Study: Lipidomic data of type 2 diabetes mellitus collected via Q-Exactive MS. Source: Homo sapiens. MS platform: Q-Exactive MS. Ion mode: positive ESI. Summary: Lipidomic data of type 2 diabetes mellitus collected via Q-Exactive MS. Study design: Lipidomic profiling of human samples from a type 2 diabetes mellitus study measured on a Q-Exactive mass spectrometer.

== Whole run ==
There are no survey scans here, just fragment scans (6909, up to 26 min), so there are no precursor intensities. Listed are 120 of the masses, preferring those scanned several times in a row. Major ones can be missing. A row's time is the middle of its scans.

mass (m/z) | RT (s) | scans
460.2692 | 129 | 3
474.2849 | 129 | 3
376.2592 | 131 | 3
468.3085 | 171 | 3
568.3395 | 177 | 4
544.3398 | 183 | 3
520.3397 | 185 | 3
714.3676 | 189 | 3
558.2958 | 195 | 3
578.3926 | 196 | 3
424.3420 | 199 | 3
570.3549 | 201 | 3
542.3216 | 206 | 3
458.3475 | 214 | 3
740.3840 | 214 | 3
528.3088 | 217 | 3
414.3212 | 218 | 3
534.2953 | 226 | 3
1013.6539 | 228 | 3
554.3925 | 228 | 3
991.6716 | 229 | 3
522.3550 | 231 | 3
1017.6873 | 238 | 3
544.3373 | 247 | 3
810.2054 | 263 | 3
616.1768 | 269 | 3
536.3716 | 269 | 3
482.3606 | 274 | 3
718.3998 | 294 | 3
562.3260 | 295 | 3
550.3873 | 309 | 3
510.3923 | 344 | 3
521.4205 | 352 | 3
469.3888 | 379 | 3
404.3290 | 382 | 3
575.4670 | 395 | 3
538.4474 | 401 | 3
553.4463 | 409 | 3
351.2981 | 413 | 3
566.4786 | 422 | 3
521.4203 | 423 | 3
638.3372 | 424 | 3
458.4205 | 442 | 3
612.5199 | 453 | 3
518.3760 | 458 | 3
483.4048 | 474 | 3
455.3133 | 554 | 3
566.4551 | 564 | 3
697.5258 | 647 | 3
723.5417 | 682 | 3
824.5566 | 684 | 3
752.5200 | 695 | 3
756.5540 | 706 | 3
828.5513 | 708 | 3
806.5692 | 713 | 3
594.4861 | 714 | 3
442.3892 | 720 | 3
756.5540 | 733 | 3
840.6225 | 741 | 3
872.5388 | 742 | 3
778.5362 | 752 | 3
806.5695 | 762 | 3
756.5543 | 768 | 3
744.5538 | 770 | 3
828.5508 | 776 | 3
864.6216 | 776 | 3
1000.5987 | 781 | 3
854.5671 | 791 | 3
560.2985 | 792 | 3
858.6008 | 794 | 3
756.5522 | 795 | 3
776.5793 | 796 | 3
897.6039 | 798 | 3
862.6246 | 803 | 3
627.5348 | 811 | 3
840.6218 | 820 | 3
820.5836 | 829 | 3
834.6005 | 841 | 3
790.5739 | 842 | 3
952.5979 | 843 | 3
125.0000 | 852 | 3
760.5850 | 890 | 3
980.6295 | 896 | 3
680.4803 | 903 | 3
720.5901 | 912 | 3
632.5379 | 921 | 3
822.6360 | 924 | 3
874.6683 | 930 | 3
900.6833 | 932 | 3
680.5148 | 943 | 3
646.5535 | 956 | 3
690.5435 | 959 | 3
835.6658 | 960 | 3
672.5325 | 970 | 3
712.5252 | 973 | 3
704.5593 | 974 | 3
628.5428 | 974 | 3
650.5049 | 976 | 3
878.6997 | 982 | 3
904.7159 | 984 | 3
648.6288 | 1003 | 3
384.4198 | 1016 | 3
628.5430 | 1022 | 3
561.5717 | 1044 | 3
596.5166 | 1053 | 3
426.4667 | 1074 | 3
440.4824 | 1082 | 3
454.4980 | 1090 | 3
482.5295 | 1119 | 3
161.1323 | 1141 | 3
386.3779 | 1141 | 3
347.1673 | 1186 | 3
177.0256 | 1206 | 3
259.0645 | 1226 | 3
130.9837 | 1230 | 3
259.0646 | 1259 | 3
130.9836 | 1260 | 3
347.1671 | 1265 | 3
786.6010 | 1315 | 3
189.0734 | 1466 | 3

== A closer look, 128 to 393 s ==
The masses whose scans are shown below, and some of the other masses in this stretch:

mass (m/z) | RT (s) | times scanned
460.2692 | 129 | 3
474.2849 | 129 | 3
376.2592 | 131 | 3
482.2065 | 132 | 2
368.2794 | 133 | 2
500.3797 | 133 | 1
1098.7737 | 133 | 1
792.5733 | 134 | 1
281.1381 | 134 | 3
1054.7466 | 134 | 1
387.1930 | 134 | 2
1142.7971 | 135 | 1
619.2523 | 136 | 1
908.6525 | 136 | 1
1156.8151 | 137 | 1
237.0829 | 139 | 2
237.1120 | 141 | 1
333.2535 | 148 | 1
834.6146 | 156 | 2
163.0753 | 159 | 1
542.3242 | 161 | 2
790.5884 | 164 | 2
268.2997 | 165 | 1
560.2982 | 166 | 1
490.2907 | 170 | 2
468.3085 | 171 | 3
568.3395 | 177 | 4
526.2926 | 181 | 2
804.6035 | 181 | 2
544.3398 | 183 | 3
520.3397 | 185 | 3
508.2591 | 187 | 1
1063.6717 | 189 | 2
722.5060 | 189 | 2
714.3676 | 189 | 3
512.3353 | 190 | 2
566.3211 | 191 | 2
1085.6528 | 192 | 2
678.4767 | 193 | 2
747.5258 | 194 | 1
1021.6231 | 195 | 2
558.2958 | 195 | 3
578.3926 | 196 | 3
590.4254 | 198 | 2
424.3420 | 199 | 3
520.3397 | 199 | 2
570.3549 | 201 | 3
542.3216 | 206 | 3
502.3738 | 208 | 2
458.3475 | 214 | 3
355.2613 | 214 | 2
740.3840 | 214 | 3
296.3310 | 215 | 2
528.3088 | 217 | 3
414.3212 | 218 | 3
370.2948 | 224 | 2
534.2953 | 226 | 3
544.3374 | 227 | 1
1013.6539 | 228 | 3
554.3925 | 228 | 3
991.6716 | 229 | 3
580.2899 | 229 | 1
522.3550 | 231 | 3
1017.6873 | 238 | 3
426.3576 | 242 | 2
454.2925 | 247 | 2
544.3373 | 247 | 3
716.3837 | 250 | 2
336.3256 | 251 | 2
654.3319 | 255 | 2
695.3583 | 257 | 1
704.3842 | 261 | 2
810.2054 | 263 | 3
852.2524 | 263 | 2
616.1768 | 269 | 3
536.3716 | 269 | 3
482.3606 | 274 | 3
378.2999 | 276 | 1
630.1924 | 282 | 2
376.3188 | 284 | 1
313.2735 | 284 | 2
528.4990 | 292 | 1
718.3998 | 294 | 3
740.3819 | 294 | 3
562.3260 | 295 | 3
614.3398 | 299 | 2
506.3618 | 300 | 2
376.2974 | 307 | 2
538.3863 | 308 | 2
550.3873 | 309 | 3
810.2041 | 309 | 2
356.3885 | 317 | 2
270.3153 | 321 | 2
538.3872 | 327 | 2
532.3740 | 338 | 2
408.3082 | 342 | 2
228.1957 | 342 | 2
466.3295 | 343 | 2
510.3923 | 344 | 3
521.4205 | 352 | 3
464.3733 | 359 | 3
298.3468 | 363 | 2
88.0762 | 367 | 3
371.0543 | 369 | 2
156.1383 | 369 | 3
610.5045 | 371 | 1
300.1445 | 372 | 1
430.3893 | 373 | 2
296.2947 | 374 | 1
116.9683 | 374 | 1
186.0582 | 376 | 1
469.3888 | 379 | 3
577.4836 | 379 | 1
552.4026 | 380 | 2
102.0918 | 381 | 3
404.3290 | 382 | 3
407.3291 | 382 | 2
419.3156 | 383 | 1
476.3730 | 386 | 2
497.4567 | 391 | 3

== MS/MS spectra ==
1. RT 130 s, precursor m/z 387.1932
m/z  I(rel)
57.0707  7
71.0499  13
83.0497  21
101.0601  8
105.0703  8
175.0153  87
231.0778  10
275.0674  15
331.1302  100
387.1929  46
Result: Best ion formula, uncertain: C21H27N2O5+.
Assigned peaks: 387.1929 C21H27N2O5+ (precursor); 331.1302 C17H19N2O5+ (C4H8 lost); 275.0674 C13H11N2O5+ (C8H16 lost); 231.0778 C12H11N2O3+ (C9H16O2 lost); 105.0703 C8H9+; 101.0601 C5H9O2+; 83.0497 C5H7O+; 71.0499 C4H7O+; 57.0707 C4H9+

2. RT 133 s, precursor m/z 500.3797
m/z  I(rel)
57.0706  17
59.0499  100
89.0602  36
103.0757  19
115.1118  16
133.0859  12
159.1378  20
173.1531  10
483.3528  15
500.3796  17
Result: [M+NH4]+ of C24H50O9; a weak lead is CCCCOCCOCCOCCOCCOCCOCCOCCOCCOCCCC or something close to it. Likely class: Organooxygen compounds.
Assigned peaks: 500.3796 C24H54NO9+ (precursor); 159.1378 C9H19O2+; 133.0859 C6H13O3+; 115.1118 C7H15O+; 103.0757 C5H11O2+; 89.0602 C4H9O2+; 59.0499 C3H7O+; 57.0706 C4H9+
Chance of each structure for C24H50O9 [M+NH4]+: CCCCOCCOCCOCCOCCOCCOCCOCCOCCOCCCC 28%; CCCCOCCOCCOCC(C)OCC(C)OCC(C)OCC(C)OCCOCCO (in silico) 3%; other 69%

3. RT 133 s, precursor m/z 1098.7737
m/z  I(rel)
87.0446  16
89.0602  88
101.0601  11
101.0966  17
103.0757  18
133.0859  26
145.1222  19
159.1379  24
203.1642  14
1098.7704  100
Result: Best ion formula, uncertain: C53H112NO21+.
Assigned peaks: 1098.7704 C53H112NO21+ (precursor); 203.1642 C11H23O3+; 159.1379 C9H19O2+; 145.1222 C8H17O2+; 133.0859 C6H13O3+; 103.0757 C5H11O2+; 101.0966 C6H13O+; 101.0601 C5H9O2+; 89.0602 C4H9O2+; 87.0446 C4H7O2+

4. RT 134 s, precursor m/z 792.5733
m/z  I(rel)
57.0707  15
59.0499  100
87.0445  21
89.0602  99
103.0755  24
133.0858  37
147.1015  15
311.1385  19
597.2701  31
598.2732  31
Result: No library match. No confident formula. Small ions: 103.0755 C5H11O2+, 89.0602 C4H9O2+, 87.0445 C4H7O2+. Possible markers: 89.0602 (polyethylene glycol unit).

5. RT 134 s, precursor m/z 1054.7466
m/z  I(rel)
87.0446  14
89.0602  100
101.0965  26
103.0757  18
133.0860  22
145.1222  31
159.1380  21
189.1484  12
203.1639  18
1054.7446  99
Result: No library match. No confident formula. Small ions: 159.1380 C9H19O2+, 133.0860 C6H13O3+, 103.0757 C5H11O2+, 101.0965 C6H13O+, 89.0602 C4H9O2+, 87.0446 C4H7O2+. Possible markers: 133.0860 (polyethylene glycol unit), 89.0602 (polyethylene glycol unit).

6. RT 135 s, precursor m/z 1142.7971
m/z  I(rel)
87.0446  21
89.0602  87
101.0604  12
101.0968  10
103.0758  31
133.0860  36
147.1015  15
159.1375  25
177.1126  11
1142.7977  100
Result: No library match. No confident formula. Small ions: 133.0860 C6H13O3+, 103.0758 C5H11O2+, 101.0968 C6H13O+, 101.0604 C5H9O2+, 89.0602 C4H9O2+, 87.0446 C4H7O2+. Possible markers: 133.0860 (polyethylene glycol unit), 89.0602 (polyethylene glycol unit).

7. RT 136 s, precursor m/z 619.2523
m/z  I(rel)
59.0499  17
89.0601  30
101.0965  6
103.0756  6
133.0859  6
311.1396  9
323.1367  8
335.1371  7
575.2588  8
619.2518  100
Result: C34H36N4NaO6+; most likely C34H36N4O6 as [M+Na]+. No structure assigned. Likely class: Tetrapyrroles and derivatives. Another ion of the same compound would help confirm this.
Assigned peaks: 619.2518 C34H36N4NaO6+ (precursor); 311.1396 C18H19N2O3+; 103.0756 C5H11O2+; 101.0965 C6H13O+; 59.0499 C3H7O+

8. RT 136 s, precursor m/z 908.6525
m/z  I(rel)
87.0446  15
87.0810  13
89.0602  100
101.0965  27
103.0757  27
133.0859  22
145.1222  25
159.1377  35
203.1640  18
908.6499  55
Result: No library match. No confident formula. Small ions: 133.0859 C6H13O3+, 103.0757 C5H11O2+, 101.0965 C6H13O+, 89.0602 C4H9O2+, 87.0810 C5H11O+, 87.0446 C4H7O2+. Possible markers: 133.0859 (polyethylene glycol unit), 89.0602 (polyethylene glycol unit).

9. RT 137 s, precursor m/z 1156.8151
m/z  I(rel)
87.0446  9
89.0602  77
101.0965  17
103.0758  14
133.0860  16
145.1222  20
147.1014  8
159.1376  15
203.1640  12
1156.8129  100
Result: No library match. No confident formula. Small ions: 133.0860 C6H13O3+, 103.0758 C5H11O2+, 101.0965 C6H13O+, 89.0602 C4H9O2+, 87.0446 C4H7O2+. Possible markers: 133.0860 (polyethylene glycol unit), 89.0602 (polyethylene glycol unit).

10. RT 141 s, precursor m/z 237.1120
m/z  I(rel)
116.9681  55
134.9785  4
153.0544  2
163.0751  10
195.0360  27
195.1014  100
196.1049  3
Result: The ion is C13H17O4+.
Assigned peaks: 195.1014 C11H15O3+ (C2H2O lost); 163.0751 C10H11O2+ (C3H6O2 lost)

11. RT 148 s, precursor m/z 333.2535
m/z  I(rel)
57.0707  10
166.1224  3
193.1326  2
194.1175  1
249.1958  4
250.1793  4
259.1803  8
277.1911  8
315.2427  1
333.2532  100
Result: C20H33N2O2+; most likely C20H32N2O2 as [M+H]+. No structure assigned. Likely class: Benzene and substituted derivatives.
Assigned peaks: 333.2532 C20H33N2O2+ (precursor); 277.1911 C16H25N2O2+ (C4H8 lost); 194.1175 C11H16NO2+ (C9H17N lost); 166.1224 C10H16NO+ (C10H17NO lost); 57.0707 C4H9+
Chance of each structure for C20H32N2O2 [M+H]+: CC(C)(C)C(=O)Nc1cc(NC(=O)C(C)(C)C)cc(C(C)(C)C)c1 (in silico) 20%; other 80%

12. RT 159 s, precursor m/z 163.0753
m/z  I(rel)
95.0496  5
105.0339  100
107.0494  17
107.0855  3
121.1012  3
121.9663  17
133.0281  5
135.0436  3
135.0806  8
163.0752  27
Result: C10H11O2+; most likely C10H10O2 as [M+H]+. No structure assigned.
Assigned peaks: 163.0752 C10H11O2+ (precursor); 135.0806 C9H11O+ (CO lost); 133.0281 C8H5O2+ (C2H6 lost); 107.0494 C7H7O+ (C3H4O lost); 105.0339 C7H5O+ (C3H6O lost); 95.0496 C6H7O+ (C4H4O lost)
Chance of each structure for C10H10O2 [M+H]+: 6-prop-2-ynoxycyclohexa-1,3-diene-1-carbaldehyde, C#CCOC1CC=CC=C1C=O 13%; Allyl benzoate, C=CCOC(=O)c1ccccc1 11%; 2,3-dihydro-1,6-benzodioxocine, C1=COc2ccccc2OCC1 9%; Benzoylacetone, CC(=O)CC(=O)c1ccccc1 9%; other 58%

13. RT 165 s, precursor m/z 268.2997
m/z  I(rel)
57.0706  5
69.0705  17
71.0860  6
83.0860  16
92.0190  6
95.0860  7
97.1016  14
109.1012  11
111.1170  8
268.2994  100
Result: The ion is C18H38N+.
Assigned peaks: 268.2994 C18H38N+ (precursor); 111.1170 C8H15+ (C10H23N lost); 109.1012 C8H13+; 97.1016 C7H13+ (C11H25N lost); 95.0860 C7H11+; 83.0860 C6H11+ (C12H27N lost); 71.0860 C5H11+ (C13H27N lost); 69.0705 C5H9+ (C13H29N lost); 57.0706 C4H9+

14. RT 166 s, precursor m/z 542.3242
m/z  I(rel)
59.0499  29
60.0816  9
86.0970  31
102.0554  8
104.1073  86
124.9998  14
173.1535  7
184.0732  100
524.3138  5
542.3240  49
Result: Lipid: LPC 20:5 (C28H48NO7P, [M+H]+).
Assigned peaks: 542.3240 C28H49NO7P+ (precursor); 524.3138 C28H47NO6P+ (H2O lost); 184.0732 C5H15NO4P+; 173.1535 C10H21O2+; 124.9998 C2H6O4P+; 104.1073 C5H14NO+; 102.0554 C4H8NO2+; 86.0970 C5H12N+; 60.0816 C3H10N+; 59.0499 C3H7O+

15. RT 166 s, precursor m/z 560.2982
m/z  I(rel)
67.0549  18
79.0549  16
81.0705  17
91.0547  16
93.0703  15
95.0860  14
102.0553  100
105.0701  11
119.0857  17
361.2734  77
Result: C27H47NO9P+; most likely C27H46NO9P as [M+H]+. No structure assigned. Likely class: Glycerophospholipids.
Assigned peaks: 119.0857 C9H11+; 105.0701 C8H9+; 102.0553 C4H8NO2+; 95.0860 C7H11+; 93.0703 C7H9+; 91.0547 C7H7+; 81.0705 C6H9+; 79.0549 C6H7+; 67.0549 C5H7+

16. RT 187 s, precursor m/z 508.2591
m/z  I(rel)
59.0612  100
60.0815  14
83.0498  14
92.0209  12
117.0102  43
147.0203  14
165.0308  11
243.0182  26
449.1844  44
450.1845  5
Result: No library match. No confident formula. Small ions: 83.0498 C5H7O+, 60.0815 C3H10N+.

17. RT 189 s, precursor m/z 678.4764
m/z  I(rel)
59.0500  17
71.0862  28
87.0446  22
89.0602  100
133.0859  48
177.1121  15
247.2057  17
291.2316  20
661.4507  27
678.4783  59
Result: C35H68NO11+; most likely C35H64O11 as [M+NH4]+. No structure assigned. Likely class: Phenol ethers.
Assigned peaks: 678.4783 C35H68NO11+ (precursor); 247.2057 C17H27O+; 177.1121 C8H17O4+; 133.0859 C6H13O3+; 89.0602 C4H9O2+; 87.0446 C4H7O2+; 71.0862 C5H11+; 59.0500 C3H7O+
Chance of each structure for C35H64O11 [M+NH4]+: CCCCCCCCCc1ccc(OCCOCCOCCOCCOCCOCCOCCOCCOCCOCCO)cc1 29%; CCCCCCC(C)(C)c1ccc(OCCOCCOCCOCCOCCOCCOCCOCCOCCOCCO)cc1 14%; CC(C)C(C)CC(C)(C)c1ccc(OCCOCCOCCOCCOCCOCCOCCOCCOCCOCCO)cc1 6%; CC(C)CCCCCCc1ccc(OCCOCCOCCOCCOCCOCCOCCOCCOCCOCCO)cc1 3%; other 48%

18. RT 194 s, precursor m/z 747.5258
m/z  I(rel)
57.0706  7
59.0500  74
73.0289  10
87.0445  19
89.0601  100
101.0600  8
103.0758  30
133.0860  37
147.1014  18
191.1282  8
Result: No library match. No confident formula. Small ions: 133.0860 C6H13O3+, 103.0758 C5H11O2+, 101.0600 C5H9O2+, 89.0601 C4H9O2+, 87.0445 C4H7O2+, 73.0289 C3H5O2+. Possible markers: 133.0860 (polyethylene glycol unit), 89.0601 (polyethylene glycol unit).

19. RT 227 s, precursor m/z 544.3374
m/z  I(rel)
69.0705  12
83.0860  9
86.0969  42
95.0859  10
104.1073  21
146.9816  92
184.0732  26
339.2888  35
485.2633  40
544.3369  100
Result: The ion is C26H52NNaO7P+. Likely class: Glycerophospholipids.
Assigned peaks: 544.3369 C26H52NNaO7P+ (precursor); 339.2888 C19H40NaO3+; 146.9816 C2H5NaO4P+; 104.1073 C5H14NO+; 95.0859 C7H11+; 86.0969 C5H12N+; 83.0860 C6H11+; 69.0705 C5H9+

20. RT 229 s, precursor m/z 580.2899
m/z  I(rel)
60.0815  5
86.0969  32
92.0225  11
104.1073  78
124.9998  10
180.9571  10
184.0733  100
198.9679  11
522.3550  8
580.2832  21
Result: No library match. No confident formula. Small ions: 104.1073 C5H14NO+, 86.0969 C5H12N+. Possible markers: 104.1073 (choline).

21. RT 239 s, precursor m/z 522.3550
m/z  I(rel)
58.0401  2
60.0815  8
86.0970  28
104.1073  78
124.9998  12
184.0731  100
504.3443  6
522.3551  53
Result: lysophosphatidylcholine; LPC 18:1; C26H52NO7P; [M+H]+.
Assigned peaks: 522.3551 C26H53NO7P+ (precursor); 184.0731 C5H15NO4P+; 124.9998 C2H6O4P+; 104.1073 C5H14NO+; 86.0970 C5H12N+; 60.0815 C3H10N+

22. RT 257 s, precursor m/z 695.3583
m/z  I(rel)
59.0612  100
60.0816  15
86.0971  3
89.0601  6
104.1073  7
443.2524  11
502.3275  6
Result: Best ion formula, uncertain: C35H57N2O8P2+. Another ion of the same compound would help confirm this.
Assigned peaks: 104.1073 C5H14NO+; 60.0816 C3H10N+; 59.0612 C2H7N2+

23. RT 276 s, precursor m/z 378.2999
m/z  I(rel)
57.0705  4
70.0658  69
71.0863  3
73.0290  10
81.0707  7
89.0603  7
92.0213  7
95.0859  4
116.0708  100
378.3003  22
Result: The ion is C23H40NO3+. Likely class: Carboxylic acids and derivatives.
Assigned peaks: 378.3003 C23H40NO3+ (precursor); 116.0708 C5H10NO2+; 81.0707 C6H9+; 73.0290 C3H5O2+; 70.0658 C4H8N+

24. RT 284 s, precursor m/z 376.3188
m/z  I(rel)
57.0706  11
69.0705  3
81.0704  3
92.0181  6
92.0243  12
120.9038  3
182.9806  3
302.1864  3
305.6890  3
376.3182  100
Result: The ion is C22H43NNaO2+. Another ion of the same compound would help confirm this.
Assigned peaks: 376.3182 C22H43NNaO2+ (precursor); 81.0704 C6H9+; 69.0705 C5H9+; 57.0706 C4H9+

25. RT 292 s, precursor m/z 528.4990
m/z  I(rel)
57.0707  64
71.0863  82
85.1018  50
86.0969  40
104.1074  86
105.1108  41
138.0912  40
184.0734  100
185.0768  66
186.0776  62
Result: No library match. No confident formula. Small ions: 104.1074 C5H14NO+, 86.0969 C5H12N+, 85.1018 C6H13+. Possible markers: 104.1074 (choline).

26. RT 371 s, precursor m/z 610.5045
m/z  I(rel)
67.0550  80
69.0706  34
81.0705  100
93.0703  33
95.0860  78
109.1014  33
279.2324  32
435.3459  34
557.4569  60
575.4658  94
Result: The ion is C36H68NO6+.
Assigned peaks: 557.4569 C36H61O4+ (2 H2O + NH3 lost); 279.2324 C18H31O2+; 109.1014 C8H13+; 95.0860 C7H11+; 93.0703 C7H9+; 81.0705 C6H9+; 69.0706 C5H9+; 67.0550 C5H7+

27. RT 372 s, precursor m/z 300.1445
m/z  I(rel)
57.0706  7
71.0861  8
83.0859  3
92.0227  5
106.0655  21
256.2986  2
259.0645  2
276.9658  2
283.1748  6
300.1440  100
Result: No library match. Tentative formulas, best first: C14H22NO6+, score 0.45. Small ions: 106.0655 C7H8N+, 83.0859 C6H11+, 71.0861 C5H11+, 57.0706 C4H9+.

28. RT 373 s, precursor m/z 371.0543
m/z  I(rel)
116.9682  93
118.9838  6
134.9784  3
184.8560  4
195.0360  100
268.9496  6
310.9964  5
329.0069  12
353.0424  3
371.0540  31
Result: Likely metal adduct ion.

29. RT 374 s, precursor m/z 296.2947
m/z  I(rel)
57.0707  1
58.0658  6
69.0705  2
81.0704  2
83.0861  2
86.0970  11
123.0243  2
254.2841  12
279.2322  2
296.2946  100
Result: The ion is C19H38NO+.
Assigned peaks: 296.2946 C19H38NO+ (precursor); 254.2841 C17H36N+ (C2H2O lost); 86.0970 C5H12N+; 83.0861 C6H11+; 81.0704 C6H9+; 69.0705 C5H9+; 58.0658 C3H8N+; 57.0707 C4H9+

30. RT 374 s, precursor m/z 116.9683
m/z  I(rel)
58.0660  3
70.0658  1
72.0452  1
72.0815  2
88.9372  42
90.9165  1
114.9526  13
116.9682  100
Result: Likely inorganic or metal-containing ion.

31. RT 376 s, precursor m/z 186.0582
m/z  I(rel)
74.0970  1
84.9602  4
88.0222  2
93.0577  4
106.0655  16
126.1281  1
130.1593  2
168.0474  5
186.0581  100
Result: Best ion formula, uncertain: C8H12NO2S+.
Assigned peaks: 186.0581 C8H12NO2S+ (precursor); 168.0474 C8H10NOS+ (H2O lost); 106.0655 C7H8N+ (CH4O2S lost); 93.0577 C6H7N+•; 88.0222 C3H6NS+ (C5H6O2 lost)

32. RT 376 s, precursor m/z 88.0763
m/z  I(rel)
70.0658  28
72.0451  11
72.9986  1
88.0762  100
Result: C4H10NO+; most likely C4H9NO as [M+H]+. No structure assigned.
Assigned peaks: 88.0762 C4H10NO+ (precursor); 72.0451 C3H6NO+ (CH4 lost); 70.0658 C4H8N+ (H2O lost)

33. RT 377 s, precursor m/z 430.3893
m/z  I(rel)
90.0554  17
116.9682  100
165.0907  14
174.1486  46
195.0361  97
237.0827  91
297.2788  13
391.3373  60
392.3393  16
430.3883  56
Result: Best ion formula, uncertain: C25H52NO4+. This scan alone may not settle the call. Some main peaks are unassigned, so the spectrum may be mixed.

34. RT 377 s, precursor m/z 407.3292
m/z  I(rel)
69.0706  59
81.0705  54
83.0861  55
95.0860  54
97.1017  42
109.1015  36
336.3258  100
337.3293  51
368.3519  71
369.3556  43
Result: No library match. No confident formula. Small ions: 109.1015 C8H13+, 97.1017 C7H13+, 95.0860 C7H11+, 83.0861 C6H11+, 81.0705 C6H9+, 69.0706 C5H9+.

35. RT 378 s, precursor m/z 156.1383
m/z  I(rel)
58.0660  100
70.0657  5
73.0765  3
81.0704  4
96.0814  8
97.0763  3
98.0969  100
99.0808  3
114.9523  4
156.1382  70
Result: [M+H]+ of C9H17NO; best candidate, uncertain: Triacetonamine, CC1(C)CC(=O)CC(C)(C)N1.
Assigned peaks: 156.1382 C9H18NO+ (precursor); 98.0969 C6H12N+ (C3H6O lost); 96.0814 C6H10N+ (C3H8O lost); 70.0657 C4H8N+ (C5H10O lost); 58.0660 C3H8N+ (C6H10O lost)
Chance of each structure for C9H17NO [M+H]+: Triacetonamine, CC1(C)CC(=O)CC(C)(C)N1 66%; other 34%

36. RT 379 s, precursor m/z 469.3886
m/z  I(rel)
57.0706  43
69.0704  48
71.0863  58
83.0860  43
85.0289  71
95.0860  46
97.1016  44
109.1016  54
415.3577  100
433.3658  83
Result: Best ion formula, uncertain: C28H53O5+. This scan alone may not settle the call.
Assigned peaks: 415.3577 C28H47O2+ (3 H2O lost); 109.1016 C8H13+; 97.1016 C7H13+; 95.0860 C7H11+; 85.0289 C4H5O2+; 83.0860 C6H11+; 71.0863 C5H11+; 69.0704 C5H9+; 57.0706 C4H9+

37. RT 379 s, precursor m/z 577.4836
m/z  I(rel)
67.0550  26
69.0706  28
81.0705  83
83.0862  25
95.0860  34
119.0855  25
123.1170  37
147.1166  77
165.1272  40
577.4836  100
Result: Best ion formula, uncertain: C36H65O5+. The call may need more than this one scan.
Assigned peaks: 577.4836 C36H65O5+ (precursor); 165.1272 C11H17O+; 147.1166 C11H15+; 123.1170 C9H15+; 119.0855 C9H11+; 95.0860 C7H11+; 83.0862 C6H11+; 81.0705 C6H9+; 69.0706 C5H9+; 67.0550 C5H7+

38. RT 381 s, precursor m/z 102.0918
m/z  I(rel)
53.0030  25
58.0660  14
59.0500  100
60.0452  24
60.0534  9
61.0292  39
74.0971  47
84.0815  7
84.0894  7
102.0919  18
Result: Best ion formula, uncertain: C5H12NO+.
Assigned peaks: 102.0919 C5H12NO+ (precursor); 84.0815 C5H10N+ (H2O lost); 74.0971 C4H12N+ (CO lost); 60.0452 C2H6NO+ (C3H6 lost); 59.0500 C3H7O+ (C2H5N lost); 58.0660 C3H8N+ (C2H4O lost)

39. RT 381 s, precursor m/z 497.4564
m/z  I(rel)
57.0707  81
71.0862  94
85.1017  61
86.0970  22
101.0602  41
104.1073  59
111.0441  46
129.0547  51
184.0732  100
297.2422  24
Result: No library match. No confident formula. Small ions: 129.0547 C6H9O3+, 111.0441 C6H7O2+, 104.1073 C5H14NO+, 101.0602 C5H9O2+, 86.0970 C5H12N+, 85.1017 C6H13+, 71.0862 C5H11+. Possible markers: 104.1073 (choline).

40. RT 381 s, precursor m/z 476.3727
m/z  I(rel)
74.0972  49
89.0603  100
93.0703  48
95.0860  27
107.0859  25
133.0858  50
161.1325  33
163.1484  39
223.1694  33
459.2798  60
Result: Best ion formula, uncertain: C29H50NO4+.
Assigned peaks: 223.1694 C14H23O2+; 163.1484 C12H19+; 161.1325 C12H17+; 107.0859 C8H11+; 95.0860 C7H11+; 93.0703 C7H9+

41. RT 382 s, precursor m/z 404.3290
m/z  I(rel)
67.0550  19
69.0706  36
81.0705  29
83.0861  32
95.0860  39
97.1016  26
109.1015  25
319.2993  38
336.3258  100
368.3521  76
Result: Best ion formula, uncertain: C23H47ClNO2+.
Assigned peaks: 109.1015 C8H13+; 97.1016 C7H13+; 95.0860 C7H11+; 83.0861 C6H11+; 81.0705 C6H9+; 69.0706 C5H9+; 67.0550 C5H7+

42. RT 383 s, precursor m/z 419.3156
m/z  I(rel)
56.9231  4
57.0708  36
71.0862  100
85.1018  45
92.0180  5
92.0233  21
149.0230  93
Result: C26H43O4+; most likely C26H42O4 as [M+H]+. No structure assigned. Likely class: Benzene and substituted derivatives.
Assigned peaks: 149.0230 C8H5O3+; 85.1018 C6H13+; 71.0862 C5H11+; 57.0708 C4H9+

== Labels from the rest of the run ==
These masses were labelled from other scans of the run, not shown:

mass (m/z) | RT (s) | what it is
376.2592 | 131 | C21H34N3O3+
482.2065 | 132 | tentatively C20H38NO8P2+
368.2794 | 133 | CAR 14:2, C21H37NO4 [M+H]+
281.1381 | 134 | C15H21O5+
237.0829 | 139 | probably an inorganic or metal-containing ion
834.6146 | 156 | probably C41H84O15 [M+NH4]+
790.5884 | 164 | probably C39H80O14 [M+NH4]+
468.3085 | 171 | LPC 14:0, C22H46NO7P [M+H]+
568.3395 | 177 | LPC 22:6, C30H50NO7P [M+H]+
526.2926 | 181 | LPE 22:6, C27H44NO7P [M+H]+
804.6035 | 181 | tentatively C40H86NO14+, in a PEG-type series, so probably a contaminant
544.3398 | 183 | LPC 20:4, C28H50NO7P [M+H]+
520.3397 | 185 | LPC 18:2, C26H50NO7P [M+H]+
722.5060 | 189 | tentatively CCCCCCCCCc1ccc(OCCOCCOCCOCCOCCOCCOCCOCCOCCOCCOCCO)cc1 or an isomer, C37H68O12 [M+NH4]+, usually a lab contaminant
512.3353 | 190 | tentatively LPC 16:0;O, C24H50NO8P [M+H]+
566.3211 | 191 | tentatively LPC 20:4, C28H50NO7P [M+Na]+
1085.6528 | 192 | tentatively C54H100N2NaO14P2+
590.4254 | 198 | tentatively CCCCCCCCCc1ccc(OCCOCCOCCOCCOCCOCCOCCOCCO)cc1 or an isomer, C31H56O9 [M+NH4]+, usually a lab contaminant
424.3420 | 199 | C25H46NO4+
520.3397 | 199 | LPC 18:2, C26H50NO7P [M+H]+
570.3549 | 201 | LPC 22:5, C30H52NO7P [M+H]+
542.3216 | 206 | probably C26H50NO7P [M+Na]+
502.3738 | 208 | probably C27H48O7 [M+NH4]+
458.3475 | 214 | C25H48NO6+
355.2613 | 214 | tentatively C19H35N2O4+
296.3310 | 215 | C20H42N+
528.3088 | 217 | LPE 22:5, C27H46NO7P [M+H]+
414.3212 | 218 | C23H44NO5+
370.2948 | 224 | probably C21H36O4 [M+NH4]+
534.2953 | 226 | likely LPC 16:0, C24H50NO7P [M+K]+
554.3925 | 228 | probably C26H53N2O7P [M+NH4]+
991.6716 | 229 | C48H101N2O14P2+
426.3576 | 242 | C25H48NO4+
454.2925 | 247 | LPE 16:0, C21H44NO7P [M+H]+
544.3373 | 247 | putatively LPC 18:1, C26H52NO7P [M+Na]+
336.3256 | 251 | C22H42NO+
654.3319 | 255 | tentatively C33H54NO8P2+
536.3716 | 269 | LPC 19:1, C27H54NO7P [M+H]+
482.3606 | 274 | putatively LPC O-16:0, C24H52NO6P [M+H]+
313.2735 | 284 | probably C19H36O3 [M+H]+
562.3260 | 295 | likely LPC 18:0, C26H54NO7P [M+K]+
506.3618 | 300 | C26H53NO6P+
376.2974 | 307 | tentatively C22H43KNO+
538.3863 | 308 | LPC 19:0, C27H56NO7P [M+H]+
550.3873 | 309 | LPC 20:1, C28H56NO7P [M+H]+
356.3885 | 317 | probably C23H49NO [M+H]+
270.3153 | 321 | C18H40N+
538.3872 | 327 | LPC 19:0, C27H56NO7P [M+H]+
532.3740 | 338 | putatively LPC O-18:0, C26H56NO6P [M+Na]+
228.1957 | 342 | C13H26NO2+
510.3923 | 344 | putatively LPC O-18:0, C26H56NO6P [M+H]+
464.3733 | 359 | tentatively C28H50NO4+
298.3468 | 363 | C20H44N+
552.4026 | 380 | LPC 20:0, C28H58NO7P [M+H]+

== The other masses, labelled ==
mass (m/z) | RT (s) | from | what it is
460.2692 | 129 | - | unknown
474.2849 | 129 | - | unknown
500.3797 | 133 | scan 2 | tentatively CCCCOCCOCCOCCOCCOCCOCCOCCOCCOCCCC or an isomer, C24H50O9 [M+NH4]+, usually a lab contaminant
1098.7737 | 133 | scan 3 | tentatively C53H112NO21+
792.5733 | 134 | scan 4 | unknown
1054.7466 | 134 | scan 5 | unknown
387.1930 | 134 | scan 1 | tentatively C21H27N2O5+
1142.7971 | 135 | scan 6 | unknown
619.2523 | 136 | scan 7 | probably C34H36N4O6 [M+Na]+
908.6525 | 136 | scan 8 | unknown
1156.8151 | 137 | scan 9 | unknown
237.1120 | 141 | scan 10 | C13H17O4+
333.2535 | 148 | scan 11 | probably C20H32N2O2 [M+H]+
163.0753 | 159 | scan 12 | probably C10H10O2 [M+H]+
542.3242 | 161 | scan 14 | LPC 20:5, C28H48NO7P [M+H]+
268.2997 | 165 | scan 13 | C18H38N+
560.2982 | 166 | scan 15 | probably C27H46NO9P [M+H]+
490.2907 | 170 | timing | probably [M+Na]+ of the molecule that gives 468.3085 (LPC 14:0)
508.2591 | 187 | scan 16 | unknown
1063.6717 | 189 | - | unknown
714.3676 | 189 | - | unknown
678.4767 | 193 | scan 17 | probably C35H64O11 [M+NH4]+
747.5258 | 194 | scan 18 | unknown
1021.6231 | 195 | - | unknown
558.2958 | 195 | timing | probably [M+K]+ of the molecule that gives 520.3397 (LPC 18:2)
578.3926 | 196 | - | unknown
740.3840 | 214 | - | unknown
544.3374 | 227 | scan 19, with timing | probably [M+Na]+ of the molecule that gives 522.3550 (LPC 18:1)
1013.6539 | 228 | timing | probably [2M+Na]+ of the molecule that gives 534.2953 (likely LPC 16:0)
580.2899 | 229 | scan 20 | unknown
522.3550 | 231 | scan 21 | LPC 18:1, C26H52NO7P [M+H]+
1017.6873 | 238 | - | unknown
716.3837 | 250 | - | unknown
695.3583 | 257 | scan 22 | tentatively C35H57N2O8P2+
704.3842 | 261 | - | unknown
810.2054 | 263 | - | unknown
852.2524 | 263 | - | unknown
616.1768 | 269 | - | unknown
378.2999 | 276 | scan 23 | C23H40NO3+
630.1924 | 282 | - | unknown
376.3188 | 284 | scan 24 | probably C22H43NNaO2+
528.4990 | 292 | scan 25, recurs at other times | unknown (perhaps background, or a peak's tail)
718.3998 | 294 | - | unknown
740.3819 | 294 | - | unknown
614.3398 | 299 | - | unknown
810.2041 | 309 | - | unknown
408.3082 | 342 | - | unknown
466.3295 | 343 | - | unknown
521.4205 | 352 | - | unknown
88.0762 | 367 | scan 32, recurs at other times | probably C4H9NO [M+H]+ (perhaps background, or a peak's tail)
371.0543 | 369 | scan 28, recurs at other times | probably a metal adduct ion (perhaps background, or a peak's tail)
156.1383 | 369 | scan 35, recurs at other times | tentatively Triacetonamine, C9H17NO [M+H]+, usually a lab contaminant (perhaps background, or a peak's tail)
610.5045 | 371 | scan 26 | C36H68NO6+
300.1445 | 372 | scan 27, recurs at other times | unknown (perhaps background, or a peak's tail)
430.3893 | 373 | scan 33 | tentatively C25H52NO4+ (the spectrum may be mixed)
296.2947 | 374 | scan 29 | C19H38NO+
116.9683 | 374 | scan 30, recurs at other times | probably an inorganic or metal-containing ion (perhaps background, or a peak's tail)
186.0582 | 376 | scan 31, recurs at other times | tentatively C8H12NO2S+ (perhaps background, or a peak's tail)
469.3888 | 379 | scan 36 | tentatively C28H53O5+
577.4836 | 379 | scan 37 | tentatively C36H65O5+
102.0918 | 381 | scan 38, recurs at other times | tentatively C5H12NO+ (perhaps background, or a peak's tail)
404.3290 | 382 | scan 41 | tentatively C23H47ClNO2+
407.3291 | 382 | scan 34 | unknown
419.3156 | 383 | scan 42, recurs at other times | probably C26H42O4 [M+H]+ (perhaps background, or a peak's tail)
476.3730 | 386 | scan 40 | tentatively C29H50NO4+
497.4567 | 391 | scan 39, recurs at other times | unknown (perhaps background, or a peak's tail)

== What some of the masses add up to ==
- At 171 s, 2 masses probably come from one molecule, LPC 14:0 (C22H46NO7P): 468.3085 [M+H]+ and 490.2907 [M+Na]+.
- At 199 s, 2 masses probably come from one molecule, LPC 18:2 (C26H50NO7P): 520.3397 [M+H]+ and 558.2958 [M+K]+.
- At 226 s, 2 masses probably come from one molecule, likely LPC 16:0 (C24H50NO7P): 534.2953 [M+K]+ and 1013.6539 [2M+Na]+.
- At 231 s, 2 masses probably come from one molecule, LPC 18:1 (C26H52NO7P): 522.3550 [M+H]+ and 544.3374 [M+Na]+.